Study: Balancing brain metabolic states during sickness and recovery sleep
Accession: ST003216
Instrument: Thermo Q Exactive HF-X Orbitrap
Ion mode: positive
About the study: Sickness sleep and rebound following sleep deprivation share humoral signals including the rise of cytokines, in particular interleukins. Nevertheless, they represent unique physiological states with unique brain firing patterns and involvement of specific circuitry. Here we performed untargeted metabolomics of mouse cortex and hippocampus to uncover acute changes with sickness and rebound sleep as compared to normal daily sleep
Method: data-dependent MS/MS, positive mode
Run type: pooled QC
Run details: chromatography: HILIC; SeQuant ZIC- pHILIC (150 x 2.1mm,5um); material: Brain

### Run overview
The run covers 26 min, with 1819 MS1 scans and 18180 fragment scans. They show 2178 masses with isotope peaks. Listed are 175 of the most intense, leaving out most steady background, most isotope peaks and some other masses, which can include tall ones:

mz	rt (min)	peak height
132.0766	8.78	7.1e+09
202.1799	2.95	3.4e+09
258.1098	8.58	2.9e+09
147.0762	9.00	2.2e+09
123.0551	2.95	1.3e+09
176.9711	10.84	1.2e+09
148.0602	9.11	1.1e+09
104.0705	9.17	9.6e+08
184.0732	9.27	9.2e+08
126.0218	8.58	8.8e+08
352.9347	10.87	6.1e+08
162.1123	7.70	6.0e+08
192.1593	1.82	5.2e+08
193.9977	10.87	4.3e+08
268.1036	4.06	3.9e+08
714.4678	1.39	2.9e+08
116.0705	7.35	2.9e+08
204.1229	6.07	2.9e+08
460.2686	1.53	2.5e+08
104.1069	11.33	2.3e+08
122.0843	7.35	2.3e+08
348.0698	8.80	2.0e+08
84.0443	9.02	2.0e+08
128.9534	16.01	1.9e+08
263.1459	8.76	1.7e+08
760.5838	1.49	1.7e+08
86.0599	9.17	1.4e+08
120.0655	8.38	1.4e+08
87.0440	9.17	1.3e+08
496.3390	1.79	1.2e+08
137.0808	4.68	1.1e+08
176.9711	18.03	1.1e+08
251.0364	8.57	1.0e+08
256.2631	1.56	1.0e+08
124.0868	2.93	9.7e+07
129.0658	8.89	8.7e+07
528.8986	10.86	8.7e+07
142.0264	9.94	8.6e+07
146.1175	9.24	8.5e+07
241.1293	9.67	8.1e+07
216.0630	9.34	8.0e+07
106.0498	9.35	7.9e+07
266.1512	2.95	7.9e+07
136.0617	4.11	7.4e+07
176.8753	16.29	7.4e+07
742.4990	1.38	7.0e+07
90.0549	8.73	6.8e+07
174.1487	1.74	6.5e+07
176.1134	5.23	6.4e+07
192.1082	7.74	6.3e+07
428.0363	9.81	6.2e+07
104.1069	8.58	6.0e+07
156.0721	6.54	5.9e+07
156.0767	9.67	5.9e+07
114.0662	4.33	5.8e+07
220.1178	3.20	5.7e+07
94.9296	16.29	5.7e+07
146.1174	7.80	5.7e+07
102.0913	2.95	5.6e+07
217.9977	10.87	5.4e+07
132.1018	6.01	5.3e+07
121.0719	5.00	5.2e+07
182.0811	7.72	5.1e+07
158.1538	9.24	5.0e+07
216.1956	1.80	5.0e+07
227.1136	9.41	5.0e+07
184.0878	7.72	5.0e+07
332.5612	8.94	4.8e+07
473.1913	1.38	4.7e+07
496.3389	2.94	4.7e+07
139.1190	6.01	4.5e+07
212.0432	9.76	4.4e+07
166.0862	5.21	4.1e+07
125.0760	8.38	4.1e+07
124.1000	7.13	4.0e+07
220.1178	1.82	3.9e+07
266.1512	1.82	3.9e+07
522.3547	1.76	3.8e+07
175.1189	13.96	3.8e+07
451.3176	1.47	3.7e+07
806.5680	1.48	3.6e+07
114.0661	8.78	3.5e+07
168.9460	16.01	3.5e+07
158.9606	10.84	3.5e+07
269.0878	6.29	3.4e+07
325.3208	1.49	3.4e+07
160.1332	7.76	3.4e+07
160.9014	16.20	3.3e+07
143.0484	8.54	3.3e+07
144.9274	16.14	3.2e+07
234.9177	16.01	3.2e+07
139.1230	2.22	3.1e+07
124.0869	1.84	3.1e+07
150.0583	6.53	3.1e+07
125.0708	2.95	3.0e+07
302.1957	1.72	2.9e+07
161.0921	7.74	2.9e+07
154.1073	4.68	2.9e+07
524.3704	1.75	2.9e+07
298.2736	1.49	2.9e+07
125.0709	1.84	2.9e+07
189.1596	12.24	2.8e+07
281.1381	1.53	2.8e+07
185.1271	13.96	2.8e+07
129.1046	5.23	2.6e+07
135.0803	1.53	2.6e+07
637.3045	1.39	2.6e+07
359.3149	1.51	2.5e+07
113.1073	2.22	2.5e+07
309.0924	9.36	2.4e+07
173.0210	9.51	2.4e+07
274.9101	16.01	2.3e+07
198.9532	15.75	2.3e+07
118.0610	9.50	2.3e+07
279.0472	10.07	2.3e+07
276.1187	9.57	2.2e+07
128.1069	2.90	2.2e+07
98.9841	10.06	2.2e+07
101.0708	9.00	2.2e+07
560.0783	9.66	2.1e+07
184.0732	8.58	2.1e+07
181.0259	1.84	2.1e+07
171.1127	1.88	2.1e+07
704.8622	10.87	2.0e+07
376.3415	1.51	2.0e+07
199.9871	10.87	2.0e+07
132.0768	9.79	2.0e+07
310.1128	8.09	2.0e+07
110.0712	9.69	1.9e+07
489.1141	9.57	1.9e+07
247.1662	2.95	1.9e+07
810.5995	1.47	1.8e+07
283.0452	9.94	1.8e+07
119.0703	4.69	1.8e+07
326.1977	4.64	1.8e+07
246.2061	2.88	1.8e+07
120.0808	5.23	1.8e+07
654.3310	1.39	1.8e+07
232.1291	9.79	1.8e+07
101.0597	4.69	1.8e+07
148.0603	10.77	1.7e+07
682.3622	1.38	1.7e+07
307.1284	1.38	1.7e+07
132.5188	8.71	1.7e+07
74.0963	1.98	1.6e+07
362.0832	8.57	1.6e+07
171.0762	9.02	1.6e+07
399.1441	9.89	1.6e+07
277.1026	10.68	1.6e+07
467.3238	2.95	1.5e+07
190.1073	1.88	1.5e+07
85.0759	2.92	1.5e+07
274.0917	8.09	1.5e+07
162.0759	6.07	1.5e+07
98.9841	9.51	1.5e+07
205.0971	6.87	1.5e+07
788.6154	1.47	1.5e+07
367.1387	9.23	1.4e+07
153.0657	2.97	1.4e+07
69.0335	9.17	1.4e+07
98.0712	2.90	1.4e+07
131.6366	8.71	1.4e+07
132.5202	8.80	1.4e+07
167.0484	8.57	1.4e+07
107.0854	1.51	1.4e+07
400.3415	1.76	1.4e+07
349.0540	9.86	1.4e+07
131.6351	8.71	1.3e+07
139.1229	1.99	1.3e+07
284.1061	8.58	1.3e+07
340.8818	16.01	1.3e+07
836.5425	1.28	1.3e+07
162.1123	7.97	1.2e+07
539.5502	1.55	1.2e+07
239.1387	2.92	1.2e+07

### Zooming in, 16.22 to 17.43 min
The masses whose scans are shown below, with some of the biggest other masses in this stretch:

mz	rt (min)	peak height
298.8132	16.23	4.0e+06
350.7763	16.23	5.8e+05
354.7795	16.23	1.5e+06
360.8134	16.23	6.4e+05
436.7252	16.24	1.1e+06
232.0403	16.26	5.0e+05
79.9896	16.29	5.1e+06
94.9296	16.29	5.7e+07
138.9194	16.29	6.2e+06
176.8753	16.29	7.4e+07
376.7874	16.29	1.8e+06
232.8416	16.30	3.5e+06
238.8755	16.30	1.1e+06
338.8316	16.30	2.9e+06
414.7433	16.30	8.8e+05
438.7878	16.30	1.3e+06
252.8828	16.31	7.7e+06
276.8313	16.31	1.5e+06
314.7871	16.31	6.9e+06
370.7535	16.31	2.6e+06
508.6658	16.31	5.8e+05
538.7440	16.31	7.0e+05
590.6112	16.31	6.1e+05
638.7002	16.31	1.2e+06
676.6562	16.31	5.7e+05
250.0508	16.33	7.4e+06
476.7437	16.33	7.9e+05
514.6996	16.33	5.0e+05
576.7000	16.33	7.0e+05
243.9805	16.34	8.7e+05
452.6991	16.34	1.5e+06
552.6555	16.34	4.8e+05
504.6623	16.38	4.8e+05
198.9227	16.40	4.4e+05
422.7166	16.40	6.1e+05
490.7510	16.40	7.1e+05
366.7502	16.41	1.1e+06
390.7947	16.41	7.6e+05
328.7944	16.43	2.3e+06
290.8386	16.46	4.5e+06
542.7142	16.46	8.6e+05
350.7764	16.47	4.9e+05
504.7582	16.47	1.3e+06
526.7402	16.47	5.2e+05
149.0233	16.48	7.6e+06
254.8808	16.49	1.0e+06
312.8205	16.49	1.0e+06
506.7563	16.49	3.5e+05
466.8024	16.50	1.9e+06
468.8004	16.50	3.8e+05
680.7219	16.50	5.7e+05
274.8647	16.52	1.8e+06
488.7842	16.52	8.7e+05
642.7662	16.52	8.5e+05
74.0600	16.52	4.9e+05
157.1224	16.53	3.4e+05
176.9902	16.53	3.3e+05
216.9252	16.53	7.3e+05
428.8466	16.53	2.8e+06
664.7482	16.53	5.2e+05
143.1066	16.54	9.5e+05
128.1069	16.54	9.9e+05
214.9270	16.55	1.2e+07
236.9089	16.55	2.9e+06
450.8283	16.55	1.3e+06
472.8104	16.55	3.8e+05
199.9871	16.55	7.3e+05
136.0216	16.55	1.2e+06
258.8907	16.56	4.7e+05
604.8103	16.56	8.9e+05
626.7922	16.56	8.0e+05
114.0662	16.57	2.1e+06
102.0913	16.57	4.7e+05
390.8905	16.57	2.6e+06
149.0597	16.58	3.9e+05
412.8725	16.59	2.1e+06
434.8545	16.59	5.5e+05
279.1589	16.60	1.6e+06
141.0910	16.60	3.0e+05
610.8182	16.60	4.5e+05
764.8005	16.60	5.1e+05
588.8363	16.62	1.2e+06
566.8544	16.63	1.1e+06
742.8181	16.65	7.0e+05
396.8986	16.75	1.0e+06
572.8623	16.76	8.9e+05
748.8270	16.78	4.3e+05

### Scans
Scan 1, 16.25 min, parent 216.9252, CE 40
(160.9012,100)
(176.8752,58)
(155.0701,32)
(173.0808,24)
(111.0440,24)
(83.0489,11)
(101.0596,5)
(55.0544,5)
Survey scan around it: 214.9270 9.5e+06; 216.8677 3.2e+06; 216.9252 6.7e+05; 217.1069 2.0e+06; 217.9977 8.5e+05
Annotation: Not annotated. The spectrum may be mixed.

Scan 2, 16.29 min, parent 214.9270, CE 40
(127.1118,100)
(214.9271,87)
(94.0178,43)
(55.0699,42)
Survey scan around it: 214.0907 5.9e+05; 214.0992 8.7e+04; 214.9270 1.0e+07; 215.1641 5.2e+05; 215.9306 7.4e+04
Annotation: Composition CH6KO6P2+; not identified further. This ion alone may not settle the call. Some main peaks are unassigned, so the spectrum may be mixed.

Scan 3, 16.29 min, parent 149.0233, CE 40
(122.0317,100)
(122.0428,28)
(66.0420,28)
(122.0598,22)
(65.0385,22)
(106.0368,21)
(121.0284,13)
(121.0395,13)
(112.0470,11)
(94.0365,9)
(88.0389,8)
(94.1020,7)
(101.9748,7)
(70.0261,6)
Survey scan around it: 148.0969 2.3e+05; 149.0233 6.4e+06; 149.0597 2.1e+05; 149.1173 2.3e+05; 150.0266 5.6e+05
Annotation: Best ion formula, uncertain: C8H5O3+. Some main peaks are unassigned, so the spectrum may be mixed.

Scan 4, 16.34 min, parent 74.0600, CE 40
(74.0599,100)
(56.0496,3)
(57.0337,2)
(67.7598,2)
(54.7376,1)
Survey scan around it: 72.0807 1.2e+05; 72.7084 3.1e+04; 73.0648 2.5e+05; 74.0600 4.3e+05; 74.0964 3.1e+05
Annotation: Likely formula C3H7NO ([M+H]+, ion C3H8NO+).
Ranked candidates for C3H7NO [M+H]+: Aminoacetone, CC(=O)CN 0.11 | Propanamide, CCC(N)=O 0.09 | 2-aminoprop-2-en-1-ol, C=C(N)CO 0.03 | none of these 0.77
Annotated peaks: 56.0496 C3H6N+ (loss of H2O) | 57.0337 C3H5O+ (loss of NH3) | 74.0599 C3H8NO+ (precursor)

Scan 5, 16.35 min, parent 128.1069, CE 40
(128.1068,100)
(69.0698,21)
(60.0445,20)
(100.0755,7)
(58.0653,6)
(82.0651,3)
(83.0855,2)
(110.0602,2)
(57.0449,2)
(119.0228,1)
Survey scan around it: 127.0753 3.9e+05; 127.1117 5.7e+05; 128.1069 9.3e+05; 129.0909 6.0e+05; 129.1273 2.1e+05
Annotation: Composition C7H14NO+; not identified further.
Annotated peaks: 58.0653 C3H8N+ (loss of C4H6O) | 60.0445 C2H6NO+ (loss of C5H8) | 69.0698 C5H9+ (loss of C2H5NO) | 82.0651 C5H8N+ (loss of C2H6O) | 83.0855 C6H11+ (loss of CH3NO) | 100.0755 C5H10NO+ (loss of C2H4) | 128.1068 C7H14NO+ (precursor)

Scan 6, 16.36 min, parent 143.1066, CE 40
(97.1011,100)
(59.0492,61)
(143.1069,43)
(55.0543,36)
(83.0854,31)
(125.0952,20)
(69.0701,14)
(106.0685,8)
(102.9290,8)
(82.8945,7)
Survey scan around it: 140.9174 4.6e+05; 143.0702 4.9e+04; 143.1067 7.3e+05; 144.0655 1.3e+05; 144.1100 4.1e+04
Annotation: Likely formula C8H14O2 ([M+H]+, ion C8H15O2+).
Annotated peaks: 55.0543 C4H7+ (loss of C4H8O2) | 59.0492 C3H7O+ (loss of C5H8O) | 69.0701 C5H9+ (loss of C3H6O2) | 83.0854 C6H11+ (loss of C2H4O2) | 97.1011 C7H13+ (loss of CH2O2) | 125.0952 C8H13O+ (loss of H2O) | 143.1069 C8H15O2+ (precursor)

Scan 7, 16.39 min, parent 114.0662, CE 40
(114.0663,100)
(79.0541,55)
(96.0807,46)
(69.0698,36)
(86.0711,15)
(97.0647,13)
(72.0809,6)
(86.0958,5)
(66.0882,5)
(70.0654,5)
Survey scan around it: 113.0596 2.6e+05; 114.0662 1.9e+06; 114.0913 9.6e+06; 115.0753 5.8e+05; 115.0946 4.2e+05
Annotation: Composition C4H8N3O+; not identified further. A better scan would help confirm this. The spectrum may be mixed.

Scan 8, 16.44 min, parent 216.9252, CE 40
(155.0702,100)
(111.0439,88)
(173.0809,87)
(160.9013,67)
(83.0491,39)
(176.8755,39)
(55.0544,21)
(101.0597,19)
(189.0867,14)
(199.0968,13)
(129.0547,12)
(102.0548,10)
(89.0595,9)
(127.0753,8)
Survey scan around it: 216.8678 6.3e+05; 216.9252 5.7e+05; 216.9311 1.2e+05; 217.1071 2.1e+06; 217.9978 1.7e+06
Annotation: Not annotated. The spectrum may be mixed.

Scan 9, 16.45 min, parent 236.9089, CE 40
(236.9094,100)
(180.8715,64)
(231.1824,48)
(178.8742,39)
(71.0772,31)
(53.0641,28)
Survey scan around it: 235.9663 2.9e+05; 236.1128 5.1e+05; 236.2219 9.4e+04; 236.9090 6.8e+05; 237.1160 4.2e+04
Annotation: Best ion formula, uncertain: CH5KNaO6P2+. This ion alone may not settle the call.

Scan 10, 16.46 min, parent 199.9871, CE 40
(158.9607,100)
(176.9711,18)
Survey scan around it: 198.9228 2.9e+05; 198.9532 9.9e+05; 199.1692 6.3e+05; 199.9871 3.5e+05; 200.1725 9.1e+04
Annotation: Best ion formula, uncertain: C3H8NO5P2+. A better scan would help confirm this.
Annotated peaks: 158.9607 CH5O5P2+ (loss of C2H3N)

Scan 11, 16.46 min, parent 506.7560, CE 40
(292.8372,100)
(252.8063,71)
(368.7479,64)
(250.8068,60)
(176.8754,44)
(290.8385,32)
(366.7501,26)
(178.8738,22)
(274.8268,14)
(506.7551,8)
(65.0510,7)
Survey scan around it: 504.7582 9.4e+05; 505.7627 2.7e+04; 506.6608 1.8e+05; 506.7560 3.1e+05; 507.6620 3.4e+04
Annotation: Likely inorganic or metal-containing ion.

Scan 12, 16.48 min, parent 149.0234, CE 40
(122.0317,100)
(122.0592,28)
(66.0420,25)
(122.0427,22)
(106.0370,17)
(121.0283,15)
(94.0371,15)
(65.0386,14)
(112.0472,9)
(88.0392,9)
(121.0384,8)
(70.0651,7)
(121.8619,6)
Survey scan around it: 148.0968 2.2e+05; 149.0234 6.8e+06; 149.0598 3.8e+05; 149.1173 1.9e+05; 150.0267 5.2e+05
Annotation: Best ion formula, uncertain: C8H5O3+. Some main peaks are unassigned, so the spectrum may be mixed.

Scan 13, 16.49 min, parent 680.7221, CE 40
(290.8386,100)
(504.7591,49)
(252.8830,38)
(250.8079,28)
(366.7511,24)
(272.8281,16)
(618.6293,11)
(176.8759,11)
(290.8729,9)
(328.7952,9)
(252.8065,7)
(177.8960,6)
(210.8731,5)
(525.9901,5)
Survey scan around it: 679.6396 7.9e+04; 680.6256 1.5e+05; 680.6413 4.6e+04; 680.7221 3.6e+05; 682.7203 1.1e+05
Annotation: Likely inorganic or metal-containing ion.

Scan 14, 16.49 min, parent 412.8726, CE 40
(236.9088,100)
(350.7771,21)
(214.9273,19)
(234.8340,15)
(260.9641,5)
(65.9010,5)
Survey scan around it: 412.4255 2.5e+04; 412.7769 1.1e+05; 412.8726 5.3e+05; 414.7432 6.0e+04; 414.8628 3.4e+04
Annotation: Likely inorganic or metal-containing ion.

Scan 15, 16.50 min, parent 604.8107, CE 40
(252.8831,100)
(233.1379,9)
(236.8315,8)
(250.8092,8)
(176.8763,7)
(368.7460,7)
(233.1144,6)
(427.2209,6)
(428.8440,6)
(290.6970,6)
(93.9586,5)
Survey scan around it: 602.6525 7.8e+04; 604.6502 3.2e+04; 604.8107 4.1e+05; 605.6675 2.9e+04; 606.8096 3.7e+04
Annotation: Likely inorganic or metal-containing ion.

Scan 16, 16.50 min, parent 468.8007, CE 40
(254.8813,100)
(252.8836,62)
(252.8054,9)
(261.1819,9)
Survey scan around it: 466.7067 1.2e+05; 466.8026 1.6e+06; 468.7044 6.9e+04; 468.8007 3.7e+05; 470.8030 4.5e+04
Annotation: Likely inorganic or metal-containing ion.

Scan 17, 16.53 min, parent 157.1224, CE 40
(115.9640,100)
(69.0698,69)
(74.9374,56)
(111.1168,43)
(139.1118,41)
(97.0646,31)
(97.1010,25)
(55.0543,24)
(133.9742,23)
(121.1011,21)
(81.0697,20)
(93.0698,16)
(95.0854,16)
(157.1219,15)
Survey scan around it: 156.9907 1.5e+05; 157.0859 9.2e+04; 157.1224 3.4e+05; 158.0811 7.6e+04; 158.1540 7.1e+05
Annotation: Likely formula C9H16O2 ([M+H]+, ion C9H17O2+).
Ranked candidates for C9H16O2 [M+H]+: Delta-nonalactone, CCCCC1CCCC(=O)O1 0.07 | Hept-trans-2-en-1-yl acetate, CCCCC=CCOC(C)=O 0.07 | hex-2-en-1-yl propanoate, CCCC=CCOC(=O)CC 0.04 | Allyl hexanoate, C=CCOC(=O)CCCCC 0.03 | none of these 0.79
Annotated peaks: 55.0543 C4H7+ (loss of C5H10O2) | 69.0698 C5H9+ (loss of C4H8O2) | 81.0697 C6H9+ (loss of C3H8O2) | 93.0698 C7H9+ | 95.0854 C7H11+ (loss of C2H6O2) | 97.0646 C6H9O+ (loss of C3H8O) | 97.1010 C7H13+ (loss of C2H4O2) | 111.1168 C8H15+ (loss of CH2O2) | 121.1011 C9H13+ (loss of 2 H2O) | 139.1118 C9H15O+ (loss of H2O) | 157.1219 C9H17O2+ (precursor)

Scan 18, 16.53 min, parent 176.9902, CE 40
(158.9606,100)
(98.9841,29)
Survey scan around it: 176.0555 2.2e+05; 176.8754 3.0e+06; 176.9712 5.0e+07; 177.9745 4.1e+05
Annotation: Likely inorganic or metal-containing ion. The spectrum may be mixed.

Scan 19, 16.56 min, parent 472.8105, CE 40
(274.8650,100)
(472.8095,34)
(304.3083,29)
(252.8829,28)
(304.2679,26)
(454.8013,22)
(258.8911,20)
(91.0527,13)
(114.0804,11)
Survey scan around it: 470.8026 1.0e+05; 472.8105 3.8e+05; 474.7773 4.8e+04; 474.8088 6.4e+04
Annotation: Likely inorganic or metal-containing ion.

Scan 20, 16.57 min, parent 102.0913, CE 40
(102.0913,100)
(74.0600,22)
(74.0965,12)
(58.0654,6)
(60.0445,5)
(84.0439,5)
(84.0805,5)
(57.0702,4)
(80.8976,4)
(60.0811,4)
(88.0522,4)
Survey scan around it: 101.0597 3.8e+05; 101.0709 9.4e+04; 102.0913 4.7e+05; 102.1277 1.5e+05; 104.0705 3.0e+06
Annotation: Composition C5H12NO+; not identified further. Class: Carboxylic acids and derivatives.
Annotated peaks: 57.0702 C4H9+ (loss of CH3NO) | 58.0654 C3H8N+ (loss of C2H4O) | 60.0445 C2H6NO+ (loss of C3H6) | 60.0811 C3H10N+ (loss of C2H2O) | 74.0600 C3H8NO+ (loss of C2H4) | 74.0965 C4H12N+ (loss of CO) | 84.0805 C5H10N+ (loss of H2O) | 102.0913 C5H12NO+ (precursor)

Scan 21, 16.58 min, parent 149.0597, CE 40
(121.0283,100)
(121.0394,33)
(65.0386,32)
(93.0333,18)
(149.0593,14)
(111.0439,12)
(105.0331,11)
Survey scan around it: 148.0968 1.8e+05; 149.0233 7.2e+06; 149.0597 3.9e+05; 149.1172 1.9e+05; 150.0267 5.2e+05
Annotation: Composition C9H9O2+; not identified further.
Ranked candidates for C9H10O3 [M+H-H2O]+: Ethyl salicylate, CCOC(=O)c1ccccc1O 0.20 | 2-Ethoxybenzoic acid, CCOc1ccccc1C(=O)O 0.03 | none of these 0.77
Annotated peaks: 65.0386 C5H5+ (loss of C4H4O2) | 93.0333 C6H5O+ (loss of C3H4O) | 105.0331 C7H5O+ (loss of C2H4O) | 111.0439 C6H7O2+ (loss of C3H2) | 121.0283 C7H5O2+ (loss of C2H4) | 149.0593 C9H9O2+ (precursor)

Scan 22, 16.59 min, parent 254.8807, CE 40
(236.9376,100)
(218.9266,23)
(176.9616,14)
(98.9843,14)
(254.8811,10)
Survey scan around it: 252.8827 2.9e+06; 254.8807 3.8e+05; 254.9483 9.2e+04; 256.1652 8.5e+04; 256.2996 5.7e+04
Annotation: Likely inorganic or metal-containing ion.

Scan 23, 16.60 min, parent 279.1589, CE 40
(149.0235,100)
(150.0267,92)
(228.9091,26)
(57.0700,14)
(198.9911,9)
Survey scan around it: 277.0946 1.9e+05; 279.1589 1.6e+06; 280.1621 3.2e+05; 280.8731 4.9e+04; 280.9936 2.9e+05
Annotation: Likely formula C16H22O4 ([M+H]+, ion C16H23O4+). Some main peaks are unassigned, so the spectrum may be mixed.

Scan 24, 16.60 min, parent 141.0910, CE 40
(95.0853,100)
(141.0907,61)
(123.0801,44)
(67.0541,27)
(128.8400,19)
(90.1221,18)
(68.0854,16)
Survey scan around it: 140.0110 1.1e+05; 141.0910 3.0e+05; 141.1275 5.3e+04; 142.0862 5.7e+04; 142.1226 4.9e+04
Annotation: Composition C8H13O2+; not identified further.
Annotated peaks: 67.0541 C5H7+ (loss of C3H6O2) | 95.0853 C7H11+ (loss of CH2O2) | 123.0801 C8H11O+ (loss of H2O) | 141.0907 C8H13O2+ (precursor)

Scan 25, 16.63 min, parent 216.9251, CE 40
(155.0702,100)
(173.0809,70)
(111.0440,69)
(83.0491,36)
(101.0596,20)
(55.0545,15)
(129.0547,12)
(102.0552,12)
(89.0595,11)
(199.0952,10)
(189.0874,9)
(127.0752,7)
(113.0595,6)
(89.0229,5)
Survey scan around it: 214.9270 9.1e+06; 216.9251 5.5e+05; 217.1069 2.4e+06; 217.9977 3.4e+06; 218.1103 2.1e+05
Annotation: No confident match or formula. The spectrum may be mixed.

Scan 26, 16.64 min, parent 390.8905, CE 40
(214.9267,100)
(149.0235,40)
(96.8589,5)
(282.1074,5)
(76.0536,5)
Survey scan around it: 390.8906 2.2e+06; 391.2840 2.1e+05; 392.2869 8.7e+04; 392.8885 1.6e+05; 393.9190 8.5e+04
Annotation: Likely inorganic or metal-containing ion. A better scan would help confirm this.

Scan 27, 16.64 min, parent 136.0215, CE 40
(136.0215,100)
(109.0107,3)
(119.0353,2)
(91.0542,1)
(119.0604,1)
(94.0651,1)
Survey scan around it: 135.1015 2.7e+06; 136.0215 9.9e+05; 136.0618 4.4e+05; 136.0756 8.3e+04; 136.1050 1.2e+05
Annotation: Composition C7H6NS+; not identified further.

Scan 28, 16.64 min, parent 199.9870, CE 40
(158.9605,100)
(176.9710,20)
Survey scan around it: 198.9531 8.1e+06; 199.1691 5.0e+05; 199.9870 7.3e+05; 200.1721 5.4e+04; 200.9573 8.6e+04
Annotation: Best ion formula, uncertain: C3H8NO5P2+.
Annotated peaks: 158.9605 CH5O5P2+ (loss of C2H3N)

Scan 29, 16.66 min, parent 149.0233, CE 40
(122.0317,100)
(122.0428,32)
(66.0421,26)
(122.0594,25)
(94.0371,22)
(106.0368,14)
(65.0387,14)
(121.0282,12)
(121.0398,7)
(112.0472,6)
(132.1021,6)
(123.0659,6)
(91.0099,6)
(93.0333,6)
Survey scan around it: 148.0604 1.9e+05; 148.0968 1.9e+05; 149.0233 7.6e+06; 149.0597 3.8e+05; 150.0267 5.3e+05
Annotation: Best ion formula, uncertain: C8H5O3+. May be an in-source fragment. Some main peaks are unassigned, so the spectrum may be mixed.

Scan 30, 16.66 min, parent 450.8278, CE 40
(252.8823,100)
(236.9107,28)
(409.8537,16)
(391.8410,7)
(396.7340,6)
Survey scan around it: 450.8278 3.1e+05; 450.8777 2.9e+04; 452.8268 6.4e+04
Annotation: Likely inorganic or metal-containing ion.

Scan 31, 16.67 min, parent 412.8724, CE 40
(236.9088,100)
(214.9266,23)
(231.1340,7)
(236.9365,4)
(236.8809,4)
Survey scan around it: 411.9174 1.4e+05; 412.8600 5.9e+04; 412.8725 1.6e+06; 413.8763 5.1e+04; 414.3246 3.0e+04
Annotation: Likely inorganic or metal-containing ion. A better scan would help confirm this.

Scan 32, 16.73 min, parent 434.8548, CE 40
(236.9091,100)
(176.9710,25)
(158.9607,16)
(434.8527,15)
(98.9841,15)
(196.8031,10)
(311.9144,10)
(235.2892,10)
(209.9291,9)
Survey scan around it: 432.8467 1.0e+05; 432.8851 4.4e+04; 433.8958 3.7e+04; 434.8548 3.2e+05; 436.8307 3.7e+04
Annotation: Likely inorganic or metal-containing ion.

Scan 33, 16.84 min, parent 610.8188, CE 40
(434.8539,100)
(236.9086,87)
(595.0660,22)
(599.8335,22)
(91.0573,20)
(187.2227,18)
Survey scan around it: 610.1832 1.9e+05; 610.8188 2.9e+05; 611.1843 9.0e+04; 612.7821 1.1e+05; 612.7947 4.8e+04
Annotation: Likely inorganic or metal-containing ion.

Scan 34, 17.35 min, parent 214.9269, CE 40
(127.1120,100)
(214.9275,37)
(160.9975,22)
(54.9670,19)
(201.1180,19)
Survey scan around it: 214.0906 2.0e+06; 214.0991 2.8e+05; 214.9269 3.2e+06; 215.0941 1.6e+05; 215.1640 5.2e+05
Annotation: Best ion formula, uncertain: CH6KO6P2+. This ion alone may not settle the call.

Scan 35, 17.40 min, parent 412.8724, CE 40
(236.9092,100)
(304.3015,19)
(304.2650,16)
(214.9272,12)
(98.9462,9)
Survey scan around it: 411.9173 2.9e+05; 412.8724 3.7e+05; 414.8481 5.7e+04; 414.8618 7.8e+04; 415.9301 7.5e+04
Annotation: Likely inorganic or metal-containing ion.

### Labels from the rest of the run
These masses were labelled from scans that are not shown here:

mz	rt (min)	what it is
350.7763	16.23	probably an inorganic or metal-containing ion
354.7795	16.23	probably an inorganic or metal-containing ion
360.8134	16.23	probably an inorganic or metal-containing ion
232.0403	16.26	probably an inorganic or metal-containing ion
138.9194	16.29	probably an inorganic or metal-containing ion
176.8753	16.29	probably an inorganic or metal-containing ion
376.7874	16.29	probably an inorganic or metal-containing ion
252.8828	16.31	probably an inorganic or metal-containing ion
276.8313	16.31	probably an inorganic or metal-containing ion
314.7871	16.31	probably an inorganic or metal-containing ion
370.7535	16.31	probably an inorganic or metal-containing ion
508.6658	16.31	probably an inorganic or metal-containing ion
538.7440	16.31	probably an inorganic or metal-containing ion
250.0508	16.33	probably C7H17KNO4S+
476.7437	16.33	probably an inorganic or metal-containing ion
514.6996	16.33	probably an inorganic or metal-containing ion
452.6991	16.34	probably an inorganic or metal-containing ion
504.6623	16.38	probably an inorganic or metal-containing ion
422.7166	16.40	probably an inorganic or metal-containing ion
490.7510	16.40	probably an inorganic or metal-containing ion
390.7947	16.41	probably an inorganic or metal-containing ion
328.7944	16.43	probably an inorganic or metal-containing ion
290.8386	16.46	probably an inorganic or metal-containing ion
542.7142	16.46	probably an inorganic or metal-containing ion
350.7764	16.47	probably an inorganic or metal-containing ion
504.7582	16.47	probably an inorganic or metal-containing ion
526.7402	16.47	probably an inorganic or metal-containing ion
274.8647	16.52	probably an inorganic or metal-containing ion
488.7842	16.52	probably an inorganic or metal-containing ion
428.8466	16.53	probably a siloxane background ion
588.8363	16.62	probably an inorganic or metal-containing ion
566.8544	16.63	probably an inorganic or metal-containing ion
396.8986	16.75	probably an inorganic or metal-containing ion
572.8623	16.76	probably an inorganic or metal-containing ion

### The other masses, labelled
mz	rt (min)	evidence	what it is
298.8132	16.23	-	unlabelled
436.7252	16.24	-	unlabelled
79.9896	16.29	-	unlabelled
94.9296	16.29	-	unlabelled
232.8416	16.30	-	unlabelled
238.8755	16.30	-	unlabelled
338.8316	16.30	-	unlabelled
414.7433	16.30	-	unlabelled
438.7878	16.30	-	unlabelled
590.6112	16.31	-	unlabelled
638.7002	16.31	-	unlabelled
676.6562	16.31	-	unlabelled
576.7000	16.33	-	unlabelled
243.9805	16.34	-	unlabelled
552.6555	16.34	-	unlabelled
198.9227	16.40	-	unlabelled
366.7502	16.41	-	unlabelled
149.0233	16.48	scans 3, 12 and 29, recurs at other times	tentatively C8H5O3+ (the spectrum may be mixed) (perhaps background, or a peak's tail)
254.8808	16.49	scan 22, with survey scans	probably an isotope peak of 252.8828
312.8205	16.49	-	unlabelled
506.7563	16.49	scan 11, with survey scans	probably an isotope peak of 504.7582
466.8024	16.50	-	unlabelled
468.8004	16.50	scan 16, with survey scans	probably an isotope peak of 466.8024
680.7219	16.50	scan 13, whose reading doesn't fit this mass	unlabelled
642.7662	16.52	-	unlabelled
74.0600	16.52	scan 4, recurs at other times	probably C3H7NO [M+H]+ (perhaps background, or a peak's tail)
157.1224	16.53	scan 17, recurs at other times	probably C9H16O2 [M+H]+ (perhaps background, or a peak's tail)
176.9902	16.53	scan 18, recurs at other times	probably an inorganic or metal-containing ion (perhaps background, or a peak's tail)
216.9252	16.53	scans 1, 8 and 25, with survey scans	probably an isotope peak of 214.9270
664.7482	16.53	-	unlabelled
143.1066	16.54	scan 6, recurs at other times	probably C8H14O2 [M+H]+ (perhaps background, or a peak's tail)
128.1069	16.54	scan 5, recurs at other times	C7H14NO+ (perhaps background, or a peak's tail)
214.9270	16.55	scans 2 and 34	probably CH6KO6P2+ (the spectrum may be mixed)
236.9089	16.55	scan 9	tentatively CH5KNaO6P2+
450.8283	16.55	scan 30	probably an inorganic or metal-containing ion
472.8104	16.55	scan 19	probably an inorganic or metal-containing ion
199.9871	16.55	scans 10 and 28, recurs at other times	tentatively C3H8NO5P2+ (perhaps background, or a peak's tail)
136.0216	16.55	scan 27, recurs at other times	probably C7H6NS+ (perhaps background, or a peak's tail)
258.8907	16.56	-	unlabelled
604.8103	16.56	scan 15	probably an inorganic or metal-containing ion
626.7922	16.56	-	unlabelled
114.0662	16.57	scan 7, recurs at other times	probably C4H8N3O+ (the spectrum may be mixed) (perhaps background, or a peak's tail)
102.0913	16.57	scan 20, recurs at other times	C5H12NO+ (perhaps background, or a peak's tail)
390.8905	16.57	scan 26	probably an inorganic or metal-containing ion
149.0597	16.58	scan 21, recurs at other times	C9H9O2+ (perhaps background, or a peak's tail)
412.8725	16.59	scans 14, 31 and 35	probably an inorganic or metal-containing ion
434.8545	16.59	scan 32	probably an inorganic or metal-containing ion
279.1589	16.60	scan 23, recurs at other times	probably C16H22O4 [M+H]+ (the spectrum may be mixed) (perhaps background, or a peak's tail)
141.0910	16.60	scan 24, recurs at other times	C8H13O2+ (perhaps background, or a peak's tail)
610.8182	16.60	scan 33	probably an inorganic or metal-containing ion
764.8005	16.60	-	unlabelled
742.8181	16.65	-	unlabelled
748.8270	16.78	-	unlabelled